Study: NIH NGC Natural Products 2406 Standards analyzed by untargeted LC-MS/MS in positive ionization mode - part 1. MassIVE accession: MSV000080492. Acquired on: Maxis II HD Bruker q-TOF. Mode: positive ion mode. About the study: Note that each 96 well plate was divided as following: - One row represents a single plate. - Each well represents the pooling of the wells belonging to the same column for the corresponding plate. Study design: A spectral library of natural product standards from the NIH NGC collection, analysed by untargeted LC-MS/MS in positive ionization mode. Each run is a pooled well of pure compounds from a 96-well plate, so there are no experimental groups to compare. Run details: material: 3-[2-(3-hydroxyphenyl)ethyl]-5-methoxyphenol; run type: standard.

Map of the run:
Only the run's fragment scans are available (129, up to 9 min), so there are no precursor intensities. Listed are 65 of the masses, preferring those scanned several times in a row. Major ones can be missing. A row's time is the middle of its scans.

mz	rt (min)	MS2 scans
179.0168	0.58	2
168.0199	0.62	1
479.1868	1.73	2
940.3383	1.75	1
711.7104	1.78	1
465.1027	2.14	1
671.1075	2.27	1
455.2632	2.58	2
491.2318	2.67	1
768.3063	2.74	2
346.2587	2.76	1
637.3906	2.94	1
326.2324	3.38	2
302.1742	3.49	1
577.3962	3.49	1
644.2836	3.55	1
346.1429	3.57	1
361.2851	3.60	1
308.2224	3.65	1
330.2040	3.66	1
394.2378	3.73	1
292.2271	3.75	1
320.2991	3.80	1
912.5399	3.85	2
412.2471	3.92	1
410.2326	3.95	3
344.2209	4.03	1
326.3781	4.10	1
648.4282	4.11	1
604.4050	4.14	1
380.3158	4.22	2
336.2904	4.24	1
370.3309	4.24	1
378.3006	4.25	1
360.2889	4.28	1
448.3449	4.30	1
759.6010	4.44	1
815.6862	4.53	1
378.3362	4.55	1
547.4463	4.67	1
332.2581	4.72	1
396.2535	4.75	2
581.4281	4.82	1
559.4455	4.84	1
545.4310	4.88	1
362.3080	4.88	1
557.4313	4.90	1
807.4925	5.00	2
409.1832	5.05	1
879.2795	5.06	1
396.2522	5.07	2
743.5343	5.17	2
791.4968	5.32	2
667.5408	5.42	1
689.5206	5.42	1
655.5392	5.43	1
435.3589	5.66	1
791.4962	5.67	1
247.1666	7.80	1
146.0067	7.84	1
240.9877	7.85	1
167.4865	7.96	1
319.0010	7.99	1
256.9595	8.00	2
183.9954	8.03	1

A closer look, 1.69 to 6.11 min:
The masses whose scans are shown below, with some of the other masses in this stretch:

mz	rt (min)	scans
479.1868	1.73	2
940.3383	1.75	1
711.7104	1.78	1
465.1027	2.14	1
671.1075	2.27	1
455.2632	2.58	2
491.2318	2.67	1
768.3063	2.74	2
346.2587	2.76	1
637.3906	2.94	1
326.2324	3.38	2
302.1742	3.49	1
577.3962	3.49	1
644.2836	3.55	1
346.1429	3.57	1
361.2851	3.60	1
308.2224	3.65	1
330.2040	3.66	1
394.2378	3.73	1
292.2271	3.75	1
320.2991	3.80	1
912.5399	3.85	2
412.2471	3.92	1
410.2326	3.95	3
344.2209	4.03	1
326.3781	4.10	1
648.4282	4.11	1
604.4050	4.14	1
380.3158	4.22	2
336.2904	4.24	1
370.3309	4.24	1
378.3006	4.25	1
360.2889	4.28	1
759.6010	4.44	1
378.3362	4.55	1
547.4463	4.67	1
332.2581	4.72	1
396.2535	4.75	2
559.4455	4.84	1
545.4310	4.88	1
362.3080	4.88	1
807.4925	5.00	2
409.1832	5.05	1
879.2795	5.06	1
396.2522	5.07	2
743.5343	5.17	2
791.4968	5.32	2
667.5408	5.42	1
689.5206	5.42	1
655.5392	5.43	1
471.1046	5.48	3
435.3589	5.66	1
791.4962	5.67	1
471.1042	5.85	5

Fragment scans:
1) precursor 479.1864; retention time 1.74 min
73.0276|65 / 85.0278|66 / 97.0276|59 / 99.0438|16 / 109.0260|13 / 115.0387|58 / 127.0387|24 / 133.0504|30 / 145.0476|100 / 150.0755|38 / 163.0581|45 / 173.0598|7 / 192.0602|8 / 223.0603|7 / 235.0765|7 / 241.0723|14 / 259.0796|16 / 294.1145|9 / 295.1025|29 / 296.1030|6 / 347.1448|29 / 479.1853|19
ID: The ion is C19H31N2O12+. Likely class: Organooxygen compounds.
Assigned peaks: 73.0276 C3H5O2+ | 85.0278 C4H5O2+ | 97.0276 C5H5O2+ | 99.0438 C5H7O2+ | 115.0387 C5H7O3+ | 127.0387 C6H7O3+ | 133.0504 C5H9O4+ | 150.0755 C5H12NO4+ | 173.0598 C11H9O2+ | 223.0603 C11H11O5+ | 235.0765 C16H11O2+ | 241.0723 C11H13O6+ | 295.1025 C11H19O9+ | 347.1448 C14H23N2O8+ | 479.1853 C19H31N2O12+ (precursor)

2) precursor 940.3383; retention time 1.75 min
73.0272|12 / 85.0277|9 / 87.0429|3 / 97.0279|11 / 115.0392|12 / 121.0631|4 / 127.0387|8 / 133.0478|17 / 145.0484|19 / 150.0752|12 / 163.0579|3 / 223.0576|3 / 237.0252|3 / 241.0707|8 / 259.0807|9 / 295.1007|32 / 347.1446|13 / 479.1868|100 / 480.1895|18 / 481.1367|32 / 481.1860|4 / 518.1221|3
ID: Tentatively Thalictricoside, O=[N+]([O-])CCc1ccc(OC2OC(COC3OCC(O)C(O)C3O)C(O)C(O)C2O)cc1 or a related isomer (C19H27NO12, [2M+NH4]+). Likely class: Organooxygen compounds. Another ion of the same compound would help confirm this.
Assigned peaks: 85.0277 C4H5O2+ | 97.0279 C5H5O2+ | 115.0392 C5H7O3+ | 127.0387 C6H7O3+ | 145.0484 C6H9O4+ | 150.0752 C5H12NO4+ | 241.0707 C11H13O6+ | 259.0807 C11H15O7+ | 295.1007 C11H19O9+

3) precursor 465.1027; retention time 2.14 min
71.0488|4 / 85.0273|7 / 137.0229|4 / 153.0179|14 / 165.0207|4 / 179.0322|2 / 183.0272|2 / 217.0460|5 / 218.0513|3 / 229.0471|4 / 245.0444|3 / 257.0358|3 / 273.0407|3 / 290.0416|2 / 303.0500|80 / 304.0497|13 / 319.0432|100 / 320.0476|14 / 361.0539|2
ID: The ion is C21H21O12+. Likely class: Flavonoids.
Assigned peaks: 85.0273 C4H5O2+ | 137.0229 C7H5O3+ | 153.0179 C7H5O4+ | 303.0500 C15H11O7+ | 319.0432 C15H11O8+

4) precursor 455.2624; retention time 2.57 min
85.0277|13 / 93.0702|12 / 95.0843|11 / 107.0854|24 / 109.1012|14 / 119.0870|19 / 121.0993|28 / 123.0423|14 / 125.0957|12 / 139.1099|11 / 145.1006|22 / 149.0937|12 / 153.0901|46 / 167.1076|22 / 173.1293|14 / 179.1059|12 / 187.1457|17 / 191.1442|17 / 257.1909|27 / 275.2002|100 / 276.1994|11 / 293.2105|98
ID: The ion is C24H39O8+.
Assigned peaks: 85.0277 C4H5O2+ | 93.0702 C7H9+ | 95.0843 C7H11+ | 107.0854 C8H11+ | 109.1012 C8H13+ | 119.0870 C9H11+ | 123.0423 C7H7O2+ | 125.0957 C8H13O+ | 139.1099 C9H15O+ | 145.1006 C11H13+ | 153.0901 C9H13O2+ | 167.1076 C10H15O2+ | 179.1059 C11H15O2+ | 191.1442 C13H19O+ | 257.1909 C18H25O+ | 275.2002 C18H27O2+ | 293.2105 C18H29O3+

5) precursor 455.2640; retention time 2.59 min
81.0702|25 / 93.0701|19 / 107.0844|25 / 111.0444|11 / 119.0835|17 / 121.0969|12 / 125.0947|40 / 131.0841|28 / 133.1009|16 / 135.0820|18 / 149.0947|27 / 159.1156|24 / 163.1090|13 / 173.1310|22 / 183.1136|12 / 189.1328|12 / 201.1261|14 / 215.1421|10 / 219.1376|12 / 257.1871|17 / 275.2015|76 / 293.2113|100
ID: The ion is C24H39O8+.
Assigned peaks: 81.0702 C6H9+ | 93.0701 C7H9+ | 107.0844 C8H11+ | 111.0444 C6H7O2+ | 125.0947 C8H13O+ | 131.0841 C10H11+ | 133.1009 C10H13+ | 135.0820 C9H11O+ | 149.0947 C10H13O+ | 159.1156 C12H15+ | 173.1310 C13H17+ | 201.1261 C14H17O+ | 215.1421 C15H19O+ | 219.1376 C14H19O2+ | 257.1871 C18H25O+ | 275.2015 C18H27O2+ | 293.2113 C18H29O3+

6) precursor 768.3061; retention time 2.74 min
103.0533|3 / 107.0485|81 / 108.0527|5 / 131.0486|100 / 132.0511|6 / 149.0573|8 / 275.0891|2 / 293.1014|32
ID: Tentatively CC(C)CC(CC(=O)O)(OC1OC(CO)C(OC(=O)C=Cc2ccccc2)C(O)C1O)C(=O)OCc1ccc(OC2OC(CO)C(O)C(O)C2O)cc1 or a related isomer (C36H46O17, [M+NH4]+).
Chance of each structure for C36H46O17 [M+NH4]+: CC(C)CC(CC(=O)O)(OC1OC(CO)C(OC(=O)C=Cc2ccccc2)C(O)C1O)C(=O)OCc1ccc(OC2OC(CO)C(O)C(O)C2O)cc1, p=0.41 | none of these, p=0.59
Assigned peaks: 107.0485 C7H7O+ | 131.0486 C9H7O+ | 293.1014 C15H17O6+

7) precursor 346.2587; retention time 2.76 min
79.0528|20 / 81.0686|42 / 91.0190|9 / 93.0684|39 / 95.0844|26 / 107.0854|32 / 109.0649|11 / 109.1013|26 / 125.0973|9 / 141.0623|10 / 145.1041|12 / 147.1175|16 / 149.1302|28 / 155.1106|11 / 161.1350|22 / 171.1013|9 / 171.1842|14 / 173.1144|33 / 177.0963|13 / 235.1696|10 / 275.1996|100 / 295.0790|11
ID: Ion formula probably C18H36NO5+.
Assigned peaks: 79.0528 C6H7+ | 81.0686 C6H9+ | 93.0684 C7H9+ | 95.0844 C7H11+ | 107.0854 C8H11+ | 109.0649 C7H9O+ | 109.1013 C8H13+ | 125.0973 C8H13O+ | 147.1175 C11H15+ | 171.1013 C9H15O3+ | 235.1696 C15H23O2+ | 275.1996 C18H27O2+

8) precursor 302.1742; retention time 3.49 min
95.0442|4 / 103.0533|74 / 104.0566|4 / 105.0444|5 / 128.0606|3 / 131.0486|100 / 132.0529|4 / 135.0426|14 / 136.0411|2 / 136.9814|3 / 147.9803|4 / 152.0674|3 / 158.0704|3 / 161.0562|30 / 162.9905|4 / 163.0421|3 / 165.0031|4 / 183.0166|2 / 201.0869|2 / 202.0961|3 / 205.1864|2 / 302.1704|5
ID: The ion is C18H24NO3+. Likely class: Benzodioxoles.
Assigned peaks: 103.0533 C8H7+ | 131.0486 C9H7O+ | 135.0426 C8H7O2+

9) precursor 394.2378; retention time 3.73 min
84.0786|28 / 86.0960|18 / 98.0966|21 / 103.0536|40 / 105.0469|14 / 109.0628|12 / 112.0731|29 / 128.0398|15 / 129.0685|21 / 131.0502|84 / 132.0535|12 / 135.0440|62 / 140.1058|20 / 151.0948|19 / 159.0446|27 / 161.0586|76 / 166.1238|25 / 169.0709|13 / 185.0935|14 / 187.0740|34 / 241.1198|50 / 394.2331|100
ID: Ion formula probably C25H32NO3+.
Assigned peaks: 86.0960 C5H12N+ | 98.0966 C6H12N+ | 103.0536 C8H7+ | 129.0685 C10H9+ | 131.0502 C9H7O+ | 135.0440 C8H7O2+ | 140.1058 C8H14NO+ | 159.0446 C10H7O2+ | 161.0586 C10H9O2+ | 166.1238 C10H16NO+ | 187.0740 C12H11O2+ | 241.1198 C16H17O2+ | 394.2331 C25H32NO3+ (precursor)

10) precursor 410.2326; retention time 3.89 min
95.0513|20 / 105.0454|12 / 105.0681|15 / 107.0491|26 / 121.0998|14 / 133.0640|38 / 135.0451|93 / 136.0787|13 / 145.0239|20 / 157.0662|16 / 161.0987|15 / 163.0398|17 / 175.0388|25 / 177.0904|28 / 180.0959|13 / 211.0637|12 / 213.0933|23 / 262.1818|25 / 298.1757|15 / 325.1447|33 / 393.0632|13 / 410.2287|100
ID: Ion formula probably C25H32NO4+. A better scan would help confirm this.
Assigned peaks: 105.0681 C8H9+ | 107.0491 C7H7O+ | 121.0998 C9H13+ | 133.0640 C9H9O+ | 135.0451 C8H7O2+ | 157.0662 C11H9O+ | 163.0398 C9H7O3+ | 175.0388 C10H7O3+ | 177.0904 C11H13O2+ | 213.0933 C14H13O2+ | 262.1818 C16H24NO2+ | 325.1447 C20H21O4+ (C5H11N lost) | 410.2287 C25H32NO4+ (precursor)

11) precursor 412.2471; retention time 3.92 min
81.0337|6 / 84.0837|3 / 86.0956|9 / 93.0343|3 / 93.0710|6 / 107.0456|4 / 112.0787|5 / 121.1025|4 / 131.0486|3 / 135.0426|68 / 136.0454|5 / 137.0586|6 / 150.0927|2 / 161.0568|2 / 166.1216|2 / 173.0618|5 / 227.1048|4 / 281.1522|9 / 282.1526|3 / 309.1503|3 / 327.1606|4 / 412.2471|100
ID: Ion formula probably C23H35NNaO4+. Another ion of the same compound would help confirm this.
Assigned peaks: 81.0337 C5H5O+ | 86.0956 C5H12N+ | 93.0343 C6H5O+ | 93.0710 C7H9+ | 107.0456 C5H8NaO+ | 121.1025 C9H13+ | 173.0618 C11H9O2+ | 281.1522 C17H22NaO2+ | 412.2471 C23H35NNaO4+ (precursor)

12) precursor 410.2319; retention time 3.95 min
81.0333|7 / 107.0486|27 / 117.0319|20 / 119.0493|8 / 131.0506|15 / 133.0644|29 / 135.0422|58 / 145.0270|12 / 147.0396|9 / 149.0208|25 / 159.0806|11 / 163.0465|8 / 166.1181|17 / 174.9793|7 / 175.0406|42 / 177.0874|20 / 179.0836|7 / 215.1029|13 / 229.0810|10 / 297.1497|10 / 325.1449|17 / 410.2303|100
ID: Ion formula probably C25H32NO4+.
Assigned peaks: 81.0333 C5H5O+ | 107.0486 C7H7O+ | 117.0319 C8H5O+ | 119.0493 C8H7O+ | 131.0506 C9H7O+ | 133.0644 C9H9O+ | 135.0422 C8H7O2+ | 145.0270 C9H5O2+ | 159.0806 C11H11O+ | 175.0406 C10H7O3+ | 179.0836 C14H11+ | 297.1497 C19H21O3+ | 325.1449 C20H21O4+ (C5H11N lost) | 410.2303 C25H32NO4+ (precursor)

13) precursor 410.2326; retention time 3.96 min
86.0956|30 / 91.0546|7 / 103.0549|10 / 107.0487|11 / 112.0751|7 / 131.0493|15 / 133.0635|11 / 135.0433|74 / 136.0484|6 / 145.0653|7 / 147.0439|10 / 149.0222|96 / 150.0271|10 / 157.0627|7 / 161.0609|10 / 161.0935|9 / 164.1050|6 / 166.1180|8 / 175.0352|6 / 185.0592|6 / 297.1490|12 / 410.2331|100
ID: Ion formula probably C25H32NO4+.
Assigned peaks: 86.0956 C5H12N+ | 91.0546 C7H7+ | 103.0549 C8H7+ | 107.0487 C7H7O+ | 112.0751 C6H10NO+ | 131.0493 C9H7O+ | 133.0635 C9H9O+ | 135.0433 C8H7O2+ | 145.0653 C10H9O+ | 147.0439 C9H7O2+ | 149.0222 C8H5O3+ | 161.0609 C10H9O2+ | 185.0592 C12H9O2+ | 297.1490 C19H21O3+ | 410.2331 C25H32NO4+ (precursor)

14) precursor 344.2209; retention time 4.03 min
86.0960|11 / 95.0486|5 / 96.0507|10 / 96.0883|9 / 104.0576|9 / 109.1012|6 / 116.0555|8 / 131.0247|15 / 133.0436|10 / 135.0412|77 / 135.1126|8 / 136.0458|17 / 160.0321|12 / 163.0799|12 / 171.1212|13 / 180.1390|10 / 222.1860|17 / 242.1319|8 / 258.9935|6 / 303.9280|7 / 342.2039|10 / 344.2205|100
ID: Ion formula probably C21H30NO3+. Much of the strong signal is not assigned to this ion.

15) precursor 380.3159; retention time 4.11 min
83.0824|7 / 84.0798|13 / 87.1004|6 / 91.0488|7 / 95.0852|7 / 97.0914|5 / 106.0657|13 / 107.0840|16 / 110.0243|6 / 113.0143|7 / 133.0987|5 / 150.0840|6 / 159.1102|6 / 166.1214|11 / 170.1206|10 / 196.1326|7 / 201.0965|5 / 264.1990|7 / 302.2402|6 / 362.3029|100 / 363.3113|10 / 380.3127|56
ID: Ion formula probably C23H42NO3+.
Assigned peaks: 84.0798 C5H10N+ | 95.0852 C7H11+ | 106.0657 C7H8N+ | 107.0840 C8H11+ | 110.0243 C5H4NO2+ | 166.1214 C10H16NO+ | 196.1326 C11H18NO2+ | 264.1990 C16H26NO2+ | 362.3029 C23H40NO2+ (H2O lost) | 380.3127 C23H42NO3+ (precursor)

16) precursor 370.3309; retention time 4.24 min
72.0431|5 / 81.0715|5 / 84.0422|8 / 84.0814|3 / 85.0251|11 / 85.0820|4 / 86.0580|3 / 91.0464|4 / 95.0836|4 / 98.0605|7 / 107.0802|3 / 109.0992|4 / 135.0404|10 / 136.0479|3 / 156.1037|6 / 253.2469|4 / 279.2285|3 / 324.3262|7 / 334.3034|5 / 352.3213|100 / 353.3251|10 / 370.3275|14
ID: The ion is C22H44NO3+.
Assigned peaks: 72.0431 C3H6NO+ | 81.0715 C6H9+ | 95.0836 C7H11+ | 98.0605 C5H8NO+ | 156.1037 C8H14NO2+ | 324.3262 C21H42NO+ (CH2O2 lost) | 352.3213 C22H42NO2+ (H2O lost) | 370.3275 C22H44NO3+ (precursor)

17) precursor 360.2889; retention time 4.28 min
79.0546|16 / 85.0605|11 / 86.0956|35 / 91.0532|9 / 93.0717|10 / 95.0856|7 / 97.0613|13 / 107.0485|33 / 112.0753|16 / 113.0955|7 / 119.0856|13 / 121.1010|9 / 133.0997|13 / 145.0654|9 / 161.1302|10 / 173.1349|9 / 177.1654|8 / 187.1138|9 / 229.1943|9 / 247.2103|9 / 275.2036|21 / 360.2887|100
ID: Ion formula probably C23H38NO2+.
Assigned peaks: 79.0546 C6H7+ | 86.0956 C5H12N+ | 91.0532 C7H7+ | 93.0717 C7H9+ | 95.0856 C7H11+ | 107.0485 C7H7O+ | 112.0753 C6H10NO+ | 113.0955 C7H13O+ | 119.0856 C9H11+ | 121.1010 C9H13+ | 133.0997 C10H13+ | 145.0654 C10H9O+ | 177.1654 C13H21+ | 187.1138 C13H15O+ | 229.1943 C17H25+ | 275.2036 C18H27O2+ (C5H11N lost) | 360.2887 C23H38NO2+ (precursor)

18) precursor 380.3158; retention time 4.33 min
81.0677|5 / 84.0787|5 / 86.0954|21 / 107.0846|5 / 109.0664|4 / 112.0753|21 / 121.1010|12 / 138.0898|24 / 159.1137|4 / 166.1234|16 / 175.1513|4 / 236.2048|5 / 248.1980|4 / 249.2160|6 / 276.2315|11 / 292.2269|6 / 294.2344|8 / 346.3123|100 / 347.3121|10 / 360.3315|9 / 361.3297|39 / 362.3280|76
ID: Ion formula probably C23H42NO3+.

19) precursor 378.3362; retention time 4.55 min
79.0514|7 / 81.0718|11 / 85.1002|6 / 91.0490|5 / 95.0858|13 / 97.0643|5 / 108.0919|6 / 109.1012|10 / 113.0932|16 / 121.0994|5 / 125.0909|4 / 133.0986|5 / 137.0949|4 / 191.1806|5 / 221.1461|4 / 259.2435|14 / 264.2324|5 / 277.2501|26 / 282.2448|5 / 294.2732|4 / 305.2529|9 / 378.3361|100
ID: Ion formula probably C24H44NO2+. Another ion of the same compound would help confirm this.
Assigned peaks: 81.0718 C6H9+ | 85.1002 C6H13+ | 95.0858 C7H11+ | 97.0643 C6H9O+ | 109.1012 C8H13+ | 121.0994 C9H13+ | 137.0949 C9H13O+ | 191.1806 C14H23+ | 259.2435 C19H31+ | 264.2324 C17H30NO+ | 277.2501 C19H33O+ | 282.2448 C17H32NO2+ (C7H12 lost) | 378.3361 C24H44NO2+ (precursor)

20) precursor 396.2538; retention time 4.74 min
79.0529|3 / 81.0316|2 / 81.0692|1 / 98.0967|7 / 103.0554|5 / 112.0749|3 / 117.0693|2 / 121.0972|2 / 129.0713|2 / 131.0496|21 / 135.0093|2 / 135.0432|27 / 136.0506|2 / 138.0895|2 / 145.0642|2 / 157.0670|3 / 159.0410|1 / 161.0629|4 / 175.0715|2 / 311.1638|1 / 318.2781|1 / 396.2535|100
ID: [M+H]+ of C25H33NO3; probably Piperchabamide c, O=C(C=CC=CCCCCCCC=Cc1ccc2c(c1)OCO2)N1CCCCC1 or a near isomer. Likely class: Benzodioxoles.
Chance of each structure for C25H33NO3 [M+H]+: Piperchabamide c, O=C(C=CC=CCCCCCCC=Cc1ccc2c(c1)OCO2)N1CCCCC1, p=0.46 | none of these, p=0.54
Assigned peaks: 79.0529 C6H7+ | 81.0692 C6H9+ | 98.0967 C6H12N+ | 103.0554 C8H7+ | 112.0749 C6H10NO+ | 117.0693 C9H9+ | 129.0713 C10H9+ | 131.0496 C9H7O+ | 135.0432 C8H7O2+ | 138.0895 C8H12NO+ | 145.0642 C10H9O+ | 311.1638 C20H23O3+ (C5H11N lost) | 396.2535 C25H34NO3+ (precursor)

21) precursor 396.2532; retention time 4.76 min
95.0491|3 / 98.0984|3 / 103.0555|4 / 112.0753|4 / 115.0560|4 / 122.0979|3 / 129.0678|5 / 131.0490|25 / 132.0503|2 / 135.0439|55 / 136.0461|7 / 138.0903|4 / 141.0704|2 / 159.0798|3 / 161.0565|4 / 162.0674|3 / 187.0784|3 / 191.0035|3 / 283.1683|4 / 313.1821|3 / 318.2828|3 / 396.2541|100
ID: The ion is C25H34NO3+. Likely class: Benzodioxoles.
Assigned peaks: 95.0491 C6H7O+ | 103.0555 C8H7+ | 112.0753 C6H10NO+ | 115.0560 C9H7+ | 122.0979 C8H12N+ | 131.0490 C9H7O+ | 135.0439 C8H7O2+ | 138.0903 C8H12NO+ | 141.0704 C11H9+ | 159.0798 C11H11O+ | 283.1683 C19H23O2+ | 313.1821 C20H25O3+ (C5H9N lost) | 396.2541 C25H34NO3+ (precursor)

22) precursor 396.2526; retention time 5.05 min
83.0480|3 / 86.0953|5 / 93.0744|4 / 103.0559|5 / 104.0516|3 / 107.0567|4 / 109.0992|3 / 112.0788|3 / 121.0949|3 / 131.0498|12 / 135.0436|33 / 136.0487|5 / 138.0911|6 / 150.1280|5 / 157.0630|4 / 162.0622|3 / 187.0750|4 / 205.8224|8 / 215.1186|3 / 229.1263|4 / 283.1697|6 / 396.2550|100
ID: Tentatively Piperchabamide c, O=C(C=CC=CCCCCCCC=Cc1ccc2c(c1)OCO2)N1CCCCC1 or a related isomer (C25H33NO3, [M+H]+).
Chance of each structure for C25H33NO3 [M+H]+: Piperchabamide c, O=C(C=CC=CCCCCCCC=Cc1ccc2c(c1)OCO2)N1CCCCC1, p=0.43 | none of these, p=0.57
Assigned peaks: 83.0480 C5H7O+ | 86.0953 C5H12N+ | 103.0559 C8H7+ | 131.0498 C9H7O+ | 135.0436 C8H7O2+ | 138.0911 C8H12NO+ | 150.1280 C10H16N+ | 157.0630 C11H9O+ | 187.0750 C12H11O2+ | 283.1697 C19H23O2+ | 396.2550 C25H34NO3+ (precursor)

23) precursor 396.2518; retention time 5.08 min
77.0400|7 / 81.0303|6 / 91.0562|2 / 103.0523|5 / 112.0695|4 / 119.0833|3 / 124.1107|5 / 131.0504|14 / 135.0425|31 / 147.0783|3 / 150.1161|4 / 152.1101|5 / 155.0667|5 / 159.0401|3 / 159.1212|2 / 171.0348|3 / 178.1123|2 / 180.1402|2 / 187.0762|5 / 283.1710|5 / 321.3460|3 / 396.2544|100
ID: Tentatively Piperchabamide c, O=C(C=CC=CCCCCCCC=Cc1ccc2c(c1)OCO2)N1CCCCC1 or a related isomer (C25H33NO3, [M+H]+). Likely class: Benzodioxoles.
Chance of each structure for C25H33NO3 [M+H]+: Piperchabamide c, O=C(C=CC=CCCCCCCC=Cc1ccc2c(c1)OCO2)N1CCCCC1, p=0.22 | none of these, p=0.78
Assigned peaks: 77.0400 C6H5+ | 103.0523 C8H7+ | 124.1107 C8H14N+ | 131.0504 C9H7O+ | 135.0425 C8H7O2+ | 180.1402 C11H18NO+ | 187.0762 C12H11O2+ | 283.1710 C19H23O2+ | 396.2544 C25H34NO3+ (precursor)

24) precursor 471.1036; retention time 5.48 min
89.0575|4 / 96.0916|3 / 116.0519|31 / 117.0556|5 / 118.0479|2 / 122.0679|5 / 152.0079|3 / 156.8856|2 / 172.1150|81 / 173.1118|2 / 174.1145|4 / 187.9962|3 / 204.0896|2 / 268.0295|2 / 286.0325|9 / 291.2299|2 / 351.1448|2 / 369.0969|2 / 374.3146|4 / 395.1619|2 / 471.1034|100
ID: Probably not a sample metabolite as such: aluminium adduct ion, AlC17H25O12Na+.

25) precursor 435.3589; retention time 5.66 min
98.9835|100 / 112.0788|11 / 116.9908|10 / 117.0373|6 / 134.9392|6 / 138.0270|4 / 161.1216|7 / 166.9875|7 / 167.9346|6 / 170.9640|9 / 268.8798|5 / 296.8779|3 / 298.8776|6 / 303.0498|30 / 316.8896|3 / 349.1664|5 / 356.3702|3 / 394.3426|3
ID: Ion formula probably C24H52O4P+. Likely class: Organic phosphoric acids and derivatives.
Chance of each structure for C24H51O4P [M+H]+: Tris(2-ethylhexyl)phosphate, CCCCC(CC)COP(=O)(OCC(CC)CCCC)OCC(CC)CCCC, p=0.35 | none of these, p=0.65
Assigned peaks: 98.9835 H4O4P+

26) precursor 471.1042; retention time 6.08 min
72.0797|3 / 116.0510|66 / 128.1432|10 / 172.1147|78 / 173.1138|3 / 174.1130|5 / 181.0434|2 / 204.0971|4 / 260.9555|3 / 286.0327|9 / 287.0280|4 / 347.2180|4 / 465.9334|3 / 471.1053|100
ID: Probably not a sample metabolite as such: aluminium adduct ion, AlC17H25O12Na+.

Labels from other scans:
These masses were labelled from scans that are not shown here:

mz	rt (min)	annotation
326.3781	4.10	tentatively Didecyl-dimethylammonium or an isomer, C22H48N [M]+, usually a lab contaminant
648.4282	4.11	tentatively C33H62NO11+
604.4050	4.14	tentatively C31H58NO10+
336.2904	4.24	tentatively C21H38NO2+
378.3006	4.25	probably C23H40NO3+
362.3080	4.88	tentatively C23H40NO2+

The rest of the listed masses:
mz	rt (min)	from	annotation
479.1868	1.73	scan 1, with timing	probably [M+NH4]+ of the molecule that gives 940.3383 (tentatively Thalictricoside or an isomer)
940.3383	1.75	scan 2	tentatively Thalictricoside or an isomer, C19H27NO12 [2M+NH4]+
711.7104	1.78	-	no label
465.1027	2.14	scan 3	C21H21O12+
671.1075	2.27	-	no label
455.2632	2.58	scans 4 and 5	C24H39O8+
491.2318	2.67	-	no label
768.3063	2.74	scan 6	tentatively CC(C)CC(CC(=O)O)(OC1OC(CO)C(OC(=O)C=Cc2ccccc2)C(O)C1O)C(=O)OCc1ccc(OC2OC(CO)C(O)C(O)C2O)cc1 or an isomer, C36H46O17 [M+NH4]+
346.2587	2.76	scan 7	tentatively C18H36NO5+
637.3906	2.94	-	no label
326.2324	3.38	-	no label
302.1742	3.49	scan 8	C18H24NO3+
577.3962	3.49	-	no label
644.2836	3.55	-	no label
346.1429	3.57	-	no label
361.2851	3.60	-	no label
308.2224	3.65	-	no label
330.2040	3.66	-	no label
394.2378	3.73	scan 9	tentatively C25H32NO3+
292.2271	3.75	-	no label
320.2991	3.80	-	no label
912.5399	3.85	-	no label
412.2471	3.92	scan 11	tentatively C23H35NNaO4+
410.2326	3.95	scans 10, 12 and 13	tentatively C25H32NO4+
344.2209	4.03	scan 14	tentatively C21H30NO3+ (the spectrum may be mixed)
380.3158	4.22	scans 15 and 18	tentatively C23H42NO3+
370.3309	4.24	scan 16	C22H44NO3+
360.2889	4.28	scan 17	tentatively C23H38NO2+
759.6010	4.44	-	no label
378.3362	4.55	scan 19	tentatively C24H44NO2+
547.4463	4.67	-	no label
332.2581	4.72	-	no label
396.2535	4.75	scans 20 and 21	likely Piperchabamide c or an isomer, C25H33NO3 [M+H]+
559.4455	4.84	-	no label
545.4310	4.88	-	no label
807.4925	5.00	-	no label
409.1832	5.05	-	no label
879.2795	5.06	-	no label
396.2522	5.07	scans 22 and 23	tentatively Piperchabamide c or an isomer, C25H33NO3 [M+H]+
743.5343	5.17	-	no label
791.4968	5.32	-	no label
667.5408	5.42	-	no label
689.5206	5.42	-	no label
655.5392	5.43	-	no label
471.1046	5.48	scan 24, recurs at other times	probably an aluminium adduct ion (perhaps background, or a peak's tail)
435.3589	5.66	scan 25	tentatively C24H52O4P+
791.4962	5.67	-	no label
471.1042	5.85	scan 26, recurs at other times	probably an aluminium adduct ion (perhaps background, or a peak's tail)

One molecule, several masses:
- At 1.75 min, 2 masses probably come from one molecule, tentatively Thalictricoside or an isomer (C19H27NO12): 940.3383 [2M+NH4]+ and 479.1868 [M+NH4]+.